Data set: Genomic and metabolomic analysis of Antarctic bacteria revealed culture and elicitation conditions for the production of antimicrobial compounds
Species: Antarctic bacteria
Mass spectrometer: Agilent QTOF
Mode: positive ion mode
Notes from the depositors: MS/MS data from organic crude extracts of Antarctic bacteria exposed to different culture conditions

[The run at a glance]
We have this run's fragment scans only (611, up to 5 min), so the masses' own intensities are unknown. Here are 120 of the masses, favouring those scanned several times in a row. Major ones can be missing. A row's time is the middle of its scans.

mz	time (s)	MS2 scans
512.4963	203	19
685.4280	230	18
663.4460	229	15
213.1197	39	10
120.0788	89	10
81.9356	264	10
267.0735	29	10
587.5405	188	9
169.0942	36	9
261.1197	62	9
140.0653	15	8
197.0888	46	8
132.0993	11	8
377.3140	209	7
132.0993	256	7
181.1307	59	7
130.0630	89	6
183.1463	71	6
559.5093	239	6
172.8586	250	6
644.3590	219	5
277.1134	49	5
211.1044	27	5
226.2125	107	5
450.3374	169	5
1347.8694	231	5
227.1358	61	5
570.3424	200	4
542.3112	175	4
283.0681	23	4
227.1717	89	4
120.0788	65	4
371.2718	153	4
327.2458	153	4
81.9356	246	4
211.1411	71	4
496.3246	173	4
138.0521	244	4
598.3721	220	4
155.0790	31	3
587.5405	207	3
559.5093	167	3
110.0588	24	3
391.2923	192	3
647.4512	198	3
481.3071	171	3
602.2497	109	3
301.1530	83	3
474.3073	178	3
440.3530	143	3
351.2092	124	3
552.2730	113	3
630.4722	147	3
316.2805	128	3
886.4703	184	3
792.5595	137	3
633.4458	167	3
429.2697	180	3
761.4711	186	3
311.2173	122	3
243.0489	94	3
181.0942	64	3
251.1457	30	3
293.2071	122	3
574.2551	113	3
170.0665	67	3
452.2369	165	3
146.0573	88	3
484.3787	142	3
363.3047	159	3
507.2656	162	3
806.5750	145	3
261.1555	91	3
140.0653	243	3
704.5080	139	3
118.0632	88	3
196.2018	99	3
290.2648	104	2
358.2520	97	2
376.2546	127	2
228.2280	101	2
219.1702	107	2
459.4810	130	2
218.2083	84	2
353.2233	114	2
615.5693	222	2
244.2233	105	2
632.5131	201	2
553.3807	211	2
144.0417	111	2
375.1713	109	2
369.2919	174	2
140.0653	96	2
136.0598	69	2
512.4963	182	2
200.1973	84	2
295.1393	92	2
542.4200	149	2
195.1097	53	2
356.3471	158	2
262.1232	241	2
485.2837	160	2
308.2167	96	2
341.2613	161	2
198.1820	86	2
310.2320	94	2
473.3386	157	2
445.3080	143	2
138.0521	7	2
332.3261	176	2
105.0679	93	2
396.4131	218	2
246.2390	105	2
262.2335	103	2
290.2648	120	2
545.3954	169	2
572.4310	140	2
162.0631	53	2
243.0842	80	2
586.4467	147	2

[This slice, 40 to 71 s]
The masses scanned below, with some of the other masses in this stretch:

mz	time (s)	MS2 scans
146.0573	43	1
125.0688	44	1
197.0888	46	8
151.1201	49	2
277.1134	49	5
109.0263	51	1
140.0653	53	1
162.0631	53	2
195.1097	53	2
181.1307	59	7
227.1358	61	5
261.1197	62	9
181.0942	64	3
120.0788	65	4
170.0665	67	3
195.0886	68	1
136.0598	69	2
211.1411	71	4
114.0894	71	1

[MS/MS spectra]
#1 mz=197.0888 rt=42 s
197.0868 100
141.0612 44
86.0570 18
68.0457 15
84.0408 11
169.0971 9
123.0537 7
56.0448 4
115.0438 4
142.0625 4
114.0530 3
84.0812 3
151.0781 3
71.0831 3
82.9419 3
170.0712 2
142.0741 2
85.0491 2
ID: Mass differences fit C5H7NO3 to 68.0457. Fragments with one fitting formula: 84.0812 C5H10N+. Formula: undetermined. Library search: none.

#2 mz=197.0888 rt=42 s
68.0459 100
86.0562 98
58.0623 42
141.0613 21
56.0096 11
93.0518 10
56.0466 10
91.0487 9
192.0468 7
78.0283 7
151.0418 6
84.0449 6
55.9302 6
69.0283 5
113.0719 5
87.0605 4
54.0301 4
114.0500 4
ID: Mass differences fit C5H7NO3 to 68.0459. Fragments with one fitting formula: 84.0449 C4H6NO+. Formula: undetermined. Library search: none.

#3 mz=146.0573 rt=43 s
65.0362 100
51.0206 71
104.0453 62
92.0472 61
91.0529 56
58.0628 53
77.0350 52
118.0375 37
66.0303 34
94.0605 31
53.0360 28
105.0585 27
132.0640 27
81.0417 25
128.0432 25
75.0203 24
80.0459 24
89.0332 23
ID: Tentative composition C7H9NNaO+. Estimated probability 0.66.
Assigned peaks:
- m/z 104.0453 C5H7NNa+ (loss of C2H2O)
- m/z 92.0472 C4H7NNa+ (loss of C3H2O)
- m/z 80.0459 C3H7NNa+ (loss of C4H2O)
- m/z 66.0303 C2H5NNa+ (loss of C5H4O)

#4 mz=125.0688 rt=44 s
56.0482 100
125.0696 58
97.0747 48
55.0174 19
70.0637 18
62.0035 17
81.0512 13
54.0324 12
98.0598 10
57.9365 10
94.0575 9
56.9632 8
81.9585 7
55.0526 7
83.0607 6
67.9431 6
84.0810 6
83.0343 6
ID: Mass differences fit CO to 97.0747. Fragments with one fitting formula: 83.0607 C4H7N2+, 70.0637 C4H8N+, 56.0482 C3H6N+, 55.0526 C4H7+, 55.0174 C3H3O+, 54.0324 C3H4N+. Possible markers: 70.0637 (proline immonium). Formula: undetermined. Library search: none.

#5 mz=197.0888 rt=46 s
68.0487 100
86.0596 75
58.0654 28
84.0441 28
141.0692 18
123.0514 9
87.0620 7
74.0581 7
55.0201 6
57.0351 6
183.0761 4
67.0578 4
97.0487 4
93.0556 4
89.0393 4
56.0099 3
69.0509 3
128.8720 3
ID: Ion C9H13N2O3+, likely [M+H]+ of C9H12N2O3; structure open. Estimated probability 0.89.
Assigned peaks:
- m/z 86.0596 C4H8NO+ (loss of C5H5NO2)
- m/z 84.0441 C4H6NO+ (loss of C5H7NO2)
- m/z 68.0487 C4H6N+ (loss of C5H7NO3)
- m/z 58.0654 C3H8N+ (loss of C6H5NO3)
Candidates for C9H12N2O3 [M+H]+, with the chance of each:
- C=CCN1C(=O)N2CCCC2(O)C1=O, p=0.04
- C=CCN1C(=O)C2CC(O)CN2C1=O (in silico), p=0.03
- C=CC1NC(=O)C2CC(O)CN2C1=O (in silico), p=0.03
- O=C1C2CC(O)CN2C(=O)N1C1CC1 (in silico), p=0.03
- none of these, p=0.87

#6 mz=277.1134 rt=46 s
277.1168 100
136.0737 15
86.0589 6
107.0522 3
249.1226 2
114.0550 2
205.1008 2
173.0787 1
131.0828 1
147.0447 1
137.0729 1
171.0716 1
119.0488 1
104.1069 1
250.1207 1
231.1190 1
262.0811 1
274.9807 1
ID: Fragments with one fitting formula: 114.0550 C5H8NO2+, 104.1069 C5H14NO+, 86.0589 C4H8NO+. Formula: undetermined. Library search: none.

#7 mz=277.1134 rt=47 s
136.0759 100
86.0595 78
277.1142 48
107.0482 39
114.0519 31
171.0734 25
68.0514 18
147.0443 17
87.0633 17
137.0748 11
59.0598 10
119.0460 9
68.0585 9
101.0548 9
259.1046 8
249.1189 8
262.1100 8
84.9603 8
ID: Fragments with one fitting formula: 86.0595 C4H8NO+, 59.0598 C2H7N2+. Formula candidates: C9H17N4O6+, score 0.33. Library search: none.

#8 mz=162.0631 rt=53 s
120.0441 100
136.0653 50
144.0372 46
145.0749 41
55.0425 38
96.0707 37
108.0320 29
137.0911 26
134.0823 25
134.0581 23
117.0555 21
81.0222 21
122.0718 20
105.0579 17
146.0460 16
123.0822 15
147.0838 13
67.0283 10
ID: Mass differences fit 3 H2O to 108.0320. Fragments with one fitting formula: 67.0283 C3H3N2+. Formula: undetermined. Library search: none.

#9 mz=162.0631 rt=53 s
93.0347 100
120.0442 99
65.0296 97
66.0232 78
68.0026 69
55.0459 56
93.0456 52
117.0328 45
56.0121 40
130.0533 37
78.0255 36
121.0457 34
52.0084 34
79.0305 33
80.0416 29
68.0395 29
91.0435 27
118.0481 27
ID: Fragments with one fitting formula: 118.0481 C4H8NO3+, 56.0121 C2H2NO+. Formula: undetermined. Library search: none.

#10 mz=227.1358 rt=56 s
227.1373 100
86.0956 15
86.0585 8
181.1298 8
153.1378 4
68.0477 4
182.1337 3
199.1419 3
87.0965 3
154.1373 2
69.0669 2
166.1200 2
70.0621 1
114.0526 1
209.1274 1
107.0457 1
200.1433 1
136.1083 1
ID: Likely cyclo(L-Leu-L-4-Hyp), CC(C)CC1NC(=O)C2CC(O)CN2C1=O or a close isomer (C11H18N2O3, [M+H]+). Estimated probability 0.71. Class: Carboxylic acids and derivatives. This scan alone may not settle the call.
Assigned peaks:
- m/z 227.1373 precursor
- m/z 209.1274 C11H17N2O2+ (loss of H2O)
- m/z 199.1419 C10H19N2O2+ (loss of CO)
- m/z 153.1378 C9H17N2+ (loss of C2H2O3)
- m/z 107.0457 C2H7N2O3+ (loss of C9H12)
- m/z 86.0956 C5H12N+ (loss of C6H7NO3)
- m/z 86.0585 C4H8NO+ (loss of C7H11NO2)
- m/z 68.0477 C4H6N+ (loss of C7H13NO3)
Candidates for C11H18N2O3 [M+H]+, with the chance of each:
- cyclo(L-Leu-L-4-Hyp), CC(C)CC1NC(=O)C2CC(O)CN2C1=O, p=0.44
- CCC(C)C1NC(=O)C2CC(O)CN2C1=O, p=0.04
- CC(C)CC1NC(=O)C2C(O)CCN2C1=O, p=0.04
- none of these, p=0.48

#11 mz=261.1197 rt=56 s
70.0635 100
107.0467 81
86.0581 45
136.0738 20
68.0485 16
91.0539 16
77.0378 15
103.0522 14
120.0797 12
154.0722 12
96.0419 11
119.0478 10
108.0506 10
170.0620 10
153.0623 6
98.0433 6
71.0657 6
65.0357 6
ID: Ion C14H17N2O3+, likely [M+H]+ of C14H16N2O3; structure open. This scan alone may not settle the call. Estimated probability 0.80.
Assigned peaks:
- m/z 136.0738 C8H10NO+ (loss of C6H7NO2)
- m/z 120.0797 C8H10N+ (loss of C6H7NO3)
- m/z 119.0478 C8H7O+ (loss of C6H10N2O2)
- m/z 91.0539 C7H7+ (loss of C7H10N2O3)
- m/z 77.0378 C6H5+ (loss of C8H12N2O3)
- m/z 70.0635 C4H8N+ (loss of C10H9NO3)
- m/z 68.0485 C4H6N+ (loss of C10H11NO3)
Candidates for C14H16N2O3 [M+H]+, with the chance of each:
- cyclo(Phe-4-Hyp), O=C1C(Cc2ccccc2)N=C(O)C2CC(O)CN12, p=0.23
- cyclo(-L-Phe-D-6-Hyp), O=C1C(Cc2ccccc2)N=C(O)C2(O)CCCN12, p=0.17
- 3S-hydroxylcyclo(S-Pro-S-Phe), O=C1NC(Cc2ccccc2)C(=O)N2C(O)CCC12, p=0.07
- O=C1NC(Cc2ccccc2)C(=O)N2CCC(O)C12, p=0.07
- none of these, p=0.46

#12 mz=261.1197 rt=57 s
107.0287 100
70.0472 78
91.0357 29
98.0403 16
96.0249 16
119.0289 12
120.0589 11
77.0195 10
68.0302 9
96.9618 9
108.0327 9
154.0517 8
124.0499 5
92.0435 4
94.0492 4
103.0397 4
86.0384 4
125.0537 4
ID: Tentative composition C14H17N2O3+. This scan alone may not settle the call. Much of the strong signal is not assigned to this ion.

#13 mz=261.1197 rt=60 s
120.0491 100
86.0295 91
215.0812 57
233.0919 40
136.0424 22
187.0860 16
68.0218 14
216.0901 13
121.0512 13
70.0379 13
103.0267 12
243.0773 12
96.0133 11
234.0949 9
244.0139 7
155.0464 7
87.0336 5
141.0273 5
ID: The ion is C14H17N2O3+.

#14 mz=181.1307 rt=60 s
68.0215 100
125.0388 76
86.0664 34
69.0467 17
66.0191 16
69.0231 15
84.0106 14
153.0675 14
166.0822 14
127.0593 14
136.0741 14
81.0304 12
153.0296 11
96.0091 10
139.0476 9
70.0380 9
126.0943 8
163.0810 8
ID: Mass differences fit C2H7N to 136.0741. Formula: undetermined. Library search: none.

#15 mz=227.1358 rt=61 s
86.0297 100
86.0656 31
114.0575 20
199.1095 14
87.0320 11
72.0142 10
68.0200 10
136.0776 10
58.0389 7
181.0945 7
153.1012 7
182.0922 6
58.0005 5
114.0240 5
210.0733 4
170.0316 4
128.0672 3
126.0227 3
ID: Tentative composition C11H19N2O3+. This scan alone may not settle the call. Much of the strong signal is not assigned to this ion.

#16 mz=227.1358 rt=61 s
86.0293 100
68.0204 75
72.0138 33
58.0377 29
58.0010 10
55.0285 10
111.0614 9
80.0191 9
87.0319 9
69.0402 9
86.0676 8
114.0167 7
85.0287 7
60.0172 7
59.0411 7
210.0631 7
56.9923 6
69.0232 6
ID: Tentative composition C11H19N2O3+. This scan alone may not settle the call. Much of the strong signal is not assigned to this ion.

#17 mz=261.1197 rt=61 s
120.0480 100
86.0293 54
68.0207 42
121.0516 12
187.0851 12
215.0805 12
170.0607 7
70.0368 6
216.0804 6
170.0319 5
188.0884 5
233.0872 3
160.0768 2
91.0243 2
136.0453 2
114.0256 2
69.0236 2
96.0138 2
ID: Tentative composition C14H17N2O3+. This scan alone may not settle the call. Much of the strong signal is not assigned to this ion.

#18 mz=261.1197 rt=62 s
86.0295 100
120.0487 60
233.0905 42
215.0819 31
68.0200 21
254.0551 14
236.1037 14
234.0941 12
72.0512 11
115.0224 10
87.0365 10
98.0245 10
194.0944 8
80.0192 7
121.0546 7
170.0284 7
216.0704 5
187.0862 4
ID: The ion is C14H17N2O3+.

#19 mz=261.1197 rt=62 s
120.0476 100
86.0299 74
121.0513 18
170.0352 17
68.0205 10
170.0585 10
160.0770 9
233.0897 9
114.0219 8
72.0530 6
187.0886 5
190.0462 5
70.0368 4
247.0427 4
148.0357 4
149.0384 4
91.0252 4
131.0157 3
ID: The ion is C14H17N2O3+. This scan alone may not settle the call. Much of the strong signal is not assigned to this ion.

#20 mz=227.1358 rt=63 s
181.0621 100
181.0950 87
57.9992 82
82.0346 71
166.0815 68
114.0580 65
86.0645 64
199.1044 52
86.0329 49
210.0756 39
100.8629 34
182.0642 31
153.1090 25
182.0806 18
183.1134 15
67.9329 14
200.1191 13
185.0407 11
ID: Tentative composition C11H19N2O3+. This scan alone may not settle the call.

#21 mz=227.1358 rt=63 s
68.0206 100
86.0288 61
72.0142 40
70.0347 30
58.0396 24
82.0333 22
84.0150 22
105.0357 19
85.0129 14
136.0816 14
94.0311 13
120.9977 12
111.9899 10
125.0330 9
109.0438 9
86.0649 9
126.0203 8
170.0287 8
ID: Tentative composition C11H19N2O3+. This scan alone may not settle the call. Much of the strong signal is not assigned to this ion.

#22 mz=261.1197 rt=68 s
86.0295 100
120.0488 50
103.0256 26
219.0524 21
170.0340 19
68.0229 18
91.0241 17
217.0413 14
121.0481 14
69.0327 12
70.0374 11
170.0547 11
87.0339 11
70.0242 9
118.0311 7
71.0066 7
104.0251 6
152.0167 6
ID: The ion is C14H17N2O3+. This scan alone may not settle the call. Much of the strong signal is not assigned to this ion.

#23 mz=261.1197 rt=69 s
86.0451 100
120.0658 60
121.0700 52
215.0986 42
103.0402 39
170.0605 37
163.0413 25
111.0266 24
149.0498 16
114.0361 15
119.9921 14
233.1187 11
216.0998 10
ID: Tentative composition C14H17N2O3+. This scan alone may not settle the call.

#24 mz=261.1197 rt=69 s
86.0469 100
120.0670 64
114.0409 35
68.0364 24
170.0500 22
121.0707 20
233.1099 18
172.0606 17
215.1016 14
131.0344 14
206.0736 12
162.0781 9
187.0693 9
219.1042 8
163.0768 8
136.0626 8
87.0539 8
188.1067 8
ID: Tentative composition C14H17N2O3+. This scan alone may not settle the call. Estimated probability 0.77.
Assigned peaks:
- m/z 188.1067 C12H14NO+ (loss of C2H3NO2)
- m/z 87.0539 C3H7N2O+ (loss of C11H10O2)
Candidates for C14H16N2O3 [M+H]+, with the chance of each:
- O=C1NC(Cc2ccccc2)C(=O)N2CCC(O)C12, p=0.10
- cyclo(Phe-4-Hyp), O=C1C(Cc2ccccc2)N=C(O)C2CC(O)CN12, p=0.04
- cyclo(-L-Phe-D-6-Hyp), O=C1C(Cc2ccccc2)N=C(O)C2(O)CCCN12, p=0.03
- none of these, p=0.83

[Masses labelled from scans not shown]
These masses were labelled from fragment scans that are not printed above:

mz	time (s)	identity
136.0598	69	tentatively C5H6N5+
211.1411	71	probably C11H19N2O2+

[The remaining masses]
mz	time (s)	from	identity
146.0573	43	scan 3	tentatively C7H9NNaO+
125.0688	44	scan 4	unlabelled
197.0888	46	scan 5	probably C9H12N2O3 [M+H]+
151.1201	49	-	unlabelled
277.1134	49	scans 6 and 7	unlabelled
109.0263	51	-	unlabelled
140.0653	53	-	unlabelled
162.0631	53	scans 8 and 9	unlabelled
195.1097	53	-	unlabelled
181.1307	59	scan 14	unlabelled
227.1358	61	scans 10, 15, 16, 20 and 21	likely cyclo(L-Leu-L-4-Hyp) or an isomer, C11H18N2O3 [M+H]+
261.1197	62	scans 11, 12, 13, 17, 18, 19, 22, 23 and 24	probably C14H16N2O3 [M+H]+
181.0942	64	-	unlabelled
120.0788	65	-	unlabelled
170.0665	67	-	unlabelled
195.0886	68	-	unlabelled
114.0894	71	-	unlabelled